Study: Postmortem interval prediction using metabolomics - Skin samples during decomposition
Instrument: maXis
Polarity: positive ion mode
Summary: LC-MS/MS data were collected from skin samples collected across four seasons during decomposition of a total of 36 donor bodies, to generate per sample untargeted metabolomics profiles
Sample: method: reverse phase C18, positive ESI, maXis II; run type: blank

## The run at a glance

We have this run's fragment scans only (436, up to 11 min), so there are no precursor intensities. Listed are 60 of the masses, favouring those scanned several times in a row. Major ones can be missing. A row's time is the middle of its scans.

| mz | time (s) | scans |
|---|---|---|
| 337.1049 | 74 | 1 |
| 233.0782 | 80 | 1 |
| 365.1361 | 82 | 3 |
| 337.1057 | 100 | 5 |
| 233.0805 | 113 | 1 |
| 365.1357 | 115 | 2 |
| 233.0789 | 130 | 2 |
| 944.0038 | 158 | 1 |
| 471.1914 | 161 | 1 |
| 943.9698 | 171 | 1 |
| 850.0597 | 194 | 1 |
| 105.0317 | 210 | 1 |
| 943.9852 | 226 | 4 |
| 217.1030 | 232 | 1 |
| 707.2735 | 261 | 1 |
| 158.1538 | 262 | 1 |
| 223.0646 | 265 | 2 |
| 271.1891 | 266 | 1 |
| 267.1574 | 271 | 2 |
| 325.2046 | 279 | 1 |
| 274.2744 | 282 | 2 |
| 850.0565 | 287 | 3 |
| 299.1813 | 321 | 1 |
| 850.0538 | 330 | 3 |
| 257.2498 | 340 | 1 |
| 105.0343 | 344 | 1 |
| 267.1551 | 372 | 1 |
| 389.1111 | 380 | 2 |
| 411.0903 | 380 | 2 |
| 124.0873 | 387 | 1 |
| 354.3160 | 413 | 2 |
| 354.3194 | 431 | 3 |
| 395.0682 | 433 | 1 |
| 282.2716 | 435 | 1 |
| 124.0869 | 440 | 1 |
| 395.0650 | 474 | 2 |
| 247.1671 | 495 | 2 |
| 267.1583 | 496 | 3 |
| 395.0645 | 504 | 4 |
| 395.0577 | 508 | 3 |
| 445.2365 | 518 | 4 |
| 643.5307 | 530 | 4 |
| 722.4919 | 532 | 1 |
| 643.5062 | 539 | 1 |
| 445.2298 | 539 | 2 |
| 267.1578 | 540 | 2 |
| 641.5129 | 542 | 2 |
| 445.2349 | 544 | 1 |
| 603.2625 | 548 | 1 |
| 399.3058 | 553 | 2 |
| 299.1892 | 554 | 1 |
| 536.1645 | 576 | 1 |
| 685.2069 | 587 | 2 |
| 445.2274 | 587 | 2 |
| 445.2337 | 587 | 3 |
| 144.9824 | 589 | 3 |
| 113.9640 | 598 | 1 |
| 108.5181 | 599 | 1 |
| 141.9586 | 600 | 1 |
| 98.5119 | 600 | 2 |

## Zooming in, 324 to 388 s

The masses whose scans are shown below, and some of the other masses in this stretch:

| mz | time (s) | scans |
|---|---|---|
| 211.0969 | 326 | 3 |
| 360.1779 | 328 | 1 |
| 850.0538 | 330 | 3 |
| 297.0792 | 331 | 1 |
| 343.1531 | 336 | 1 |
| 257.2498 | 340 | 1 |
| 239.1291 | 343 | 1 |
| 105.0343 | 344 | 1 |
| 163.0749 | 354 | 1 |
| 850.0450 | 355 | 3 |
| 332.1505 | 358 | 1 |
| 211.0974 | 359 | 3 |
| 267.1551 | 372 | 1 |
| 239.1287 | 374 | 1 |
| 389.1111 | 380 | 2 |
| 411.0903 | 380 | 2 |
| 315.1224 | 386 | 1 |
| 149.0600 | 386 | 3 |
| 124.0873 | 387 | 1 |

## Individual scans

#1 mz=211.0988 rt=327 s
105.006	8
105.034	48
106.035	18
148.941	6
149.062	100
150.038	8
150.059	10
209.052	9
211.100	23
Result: Candidate ion formulas, none certain: C8H19O4S+, score 0.11.

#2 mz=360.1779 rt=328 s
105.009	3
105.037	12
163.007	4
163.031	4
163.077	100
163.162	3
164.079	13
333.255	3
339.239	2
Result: [M+NH4]+ of C20H22O5; probably Di(propylene glycol) dibenzoate, CC(COCC(C)OC(=O)c1ccccc1)OC(=O)c1ccccc1 or a near isomer. Class: Benzene and substituted derivatives. A better scan would help confirm this.
Fragment ions: 163.077 C10H11O2+
Structure candidates for C20H22O5 [M+NH4]+, most likely first: Di(propylene glycol) dibenzoate, CC(COCC(C)OC(=O)c1ccccc1)OC(=O)c1ccccc1 (0.46); 2-(2-benzoyloxypropoxy)propyl benzoate, CC(COC(=O)c1ccccc1)OCC(C)OC(=O)c1ccccc1 (0.19); 2-(1-benzoyloxypropan-2-yloxy)propyl benzoate, CC(COC(=O)c1ccccc1)OC(C)COC(=O)c1ccccc1 (0.09); 3-(3-benzoyloxypropoxy)propyl benzoate, O=C(OCCCOCCCOC(=O)c1ccccc1)c1ccccc1 (0.08); other (0.18)

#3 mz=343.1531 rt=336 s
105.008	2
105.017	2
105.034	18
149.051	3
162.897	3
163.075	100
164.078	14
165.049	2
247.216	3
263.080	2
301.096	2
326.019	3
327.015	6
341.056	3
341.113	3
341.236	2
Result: [M+H]+ of C20H22O5; probably Di(propylene glycol) dibenzoate, CC(COCC(C)OC(=O)c1ccccc1)OC(=O)c1ccccc1 or a near isomer. A better scan would help confirm this.
Fragment ions: 163.075 C10H11O2+; 105.034 C7H5O+
Structure candidates for C20H22O5 [M+H]+, most likely first: Di(propylene glycol) dibenzoate, CC(COCC(C)OC(=O)c1ccccc1)OC(=O)c1ccccc1 (0.45); 2-(2-benzoyloxypropoxy)propyl benzoate, CC(COC(=O)c1ccccc1)OCC(C)OC(=O)c1ccccc1 (0.11); 3-(3-benzoyloxypropoxy)propyl benzoate, O=C(OCCCOCCCOC(=O)c1ccccc1)c1ccccc1 (0.05); other (0.39)

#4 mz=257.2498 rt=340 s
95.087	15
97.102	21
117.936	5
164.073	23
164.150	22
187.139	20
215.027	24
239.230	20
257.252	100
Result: Low-mass fragments fit 97.102 C7H13+.

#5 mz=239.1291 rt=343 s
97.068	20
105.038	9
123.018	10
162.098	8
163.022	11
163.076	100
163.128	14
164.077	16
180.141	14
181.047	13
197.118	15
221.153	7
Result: Ion C13H19O4+, likely [M+H]+ of C13H18O4; structure open. Class: Benzene and substituted derivatives. A better scan would help confirm this.
Fragment ions: 197.118 C11H17O3+ (C2H2O lost); 163.076 C10H11O2+ (C3H8O2 lost)

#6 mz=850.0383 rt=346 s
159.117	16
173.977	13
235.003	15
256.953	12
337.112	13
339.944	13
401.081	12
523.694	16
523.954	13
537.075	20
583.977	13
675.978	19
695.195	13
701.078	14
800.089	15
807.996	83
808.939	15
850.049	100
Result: Precursor loses C3H6 to 807.996. Low-mass fragments fit 159.117 C12H15+.

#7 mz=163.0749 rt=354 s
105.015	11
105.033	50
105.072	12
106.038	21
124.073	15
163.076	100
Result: Ion C10H11O2+, likely [M+H]+ of C10H10O2; structure open.

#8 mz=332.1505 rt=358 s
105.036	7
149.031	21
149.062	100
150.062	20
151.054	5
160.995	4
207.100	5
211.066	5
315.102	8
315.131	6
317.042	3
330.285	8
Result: Ion formula C18H22NO5+; adduct and structure open. A better scan would help confirm this. Some main peaks are unassigned, so the spectrum may be mixed.

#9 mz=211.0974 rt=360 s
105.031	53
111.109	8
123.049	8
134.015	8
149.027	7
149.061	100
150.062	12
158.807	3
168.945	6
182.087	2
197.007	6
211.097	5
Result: Likely 2-(2-Hydroxyethoxy)ethyl benzoate, O=C(OCCOCCO)c1ccccc1 (C11H14O4, [M+H]+). Class: Benzene and substituted derivatives. A better scan would help confirm this.
Fragment ions: 211.097 C11H15O4+ precursor; 149.061 C9H9O2+ (*CCOC(=O)c1ccccc1)
Structure candidates for C11H14O4 [M+H]+, most likely first: 2-(2-Hydroxyethoxy)ethyl benzoate, O=C(OCCOCCO)c1ccccc1 (0.75); other (0.25)

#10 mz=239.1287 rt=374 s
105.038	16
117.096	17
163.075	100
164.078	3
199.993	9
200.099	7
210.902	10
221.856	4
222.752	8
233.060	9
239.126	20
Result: Ion C13H19O4+, likely [M+H]+ of C13H18O4; structure open. A better scan would help confirm this.
Fragment ions: 239.126 C13H19O4+ precursor; 163.075 C10H11O2+ (C3H8O2 lost)
Structure candidates for C13H18O4 [M+H]+, most likely first: 1-(2-hydroxypropoxy)propan-2-yl benzoate, CC(O)COCC(C)OC(=O)c1ccccc1 (0.26); 1-(1-hydroxypropan-2-yloxy)propan-2-yl benzoate, CC(CO)OCC(C)OC(=O)c1ccccc1 (0.05); other (0.69)

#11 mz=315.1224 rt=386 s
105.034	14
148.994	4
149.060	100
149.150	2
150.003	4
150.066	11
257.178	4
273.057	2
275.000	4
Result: Likely Diethylene glycol dibenzoate, O=C(OCCOCCOC(=O)c1ccccc1)c1ccccc1 (C18H18O5, [M+H]+).
Fragment ions: 149.060 C9H9O2+ (*CCOC(=O)c1ccccc1); 105.034 C7H5O+ benzoyl
Structure candidates for C18H18O5 [M+H]+, most likely first: Diethylene glycol dibenzoate, O=C(OCCOCCOC(=O)c1ccccc1)c1ccccc1 (0.84); other (0.16)

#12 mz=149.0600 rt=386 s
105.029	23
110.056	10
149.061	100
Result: Ion formula C9H9O2+; adduct and structure open. A better scan would help confirm this.

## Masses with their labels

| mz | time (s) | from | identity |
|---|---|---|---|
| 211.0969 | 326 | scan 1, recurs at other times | unlabelled (perhaps background, or a peak's tail) |
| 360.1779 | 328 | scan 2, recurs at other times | likely Di(propylene glycol) dibenzoate or an isomer, C20H22O5 [M+NH4]+, usually a lab contaminant (perhaps background, or a peak's tail) |
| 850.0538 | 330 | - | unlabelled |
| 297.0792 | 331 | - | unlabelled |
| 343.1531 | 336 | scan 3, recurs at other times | likely Di(propylene glycol) dibenzoate or an isomer, C20H22O5 [M+H]+, usually a lab contaminant (perhaps background, or a peak's tail) |
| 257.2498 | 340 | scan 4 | unlabelled |
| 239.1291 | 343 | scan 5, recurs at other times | probably C13H18O4 [M+H]+ (perhaps background, or a peak's tail) |
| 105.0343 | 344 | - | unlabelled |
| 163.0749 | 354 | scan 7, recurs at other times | probably C10H10O2 [M+H]+ (perhaps background, or a peak's tail) |
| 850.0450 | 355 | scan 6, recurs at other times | unlabelled (perhaps background, or a peak's tail) |
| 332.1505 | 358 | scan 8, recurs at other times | probably C18H22NO5+ (the spectrum may be mixed) (perhaps background, or a peak's tail) |
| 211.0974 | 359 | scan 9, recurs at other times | likely 2-(2-Hydroxyethoxy)ethyl benzoate, C11H14O4 [M+H]+, usually a lab contaminant (perhaps background, or a peak's tail) |
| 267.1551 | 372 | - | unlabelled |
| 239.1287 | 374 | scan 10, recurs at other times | probably C13H18O4 [M+H]+ (perhaps background, or a peak's tail) |
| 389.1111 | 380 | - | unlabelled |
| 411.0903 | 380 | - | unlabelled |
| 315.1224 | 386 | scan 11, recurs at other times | likely Diethylene glycol dibenzoate, C18H18O5 [M+H]+, usually a lab contaminant (perhaps background, or a peak's tail) |
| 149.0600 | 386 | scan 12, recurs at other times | probably C9H9O2+ (perhaps background, or a peak's tail) |
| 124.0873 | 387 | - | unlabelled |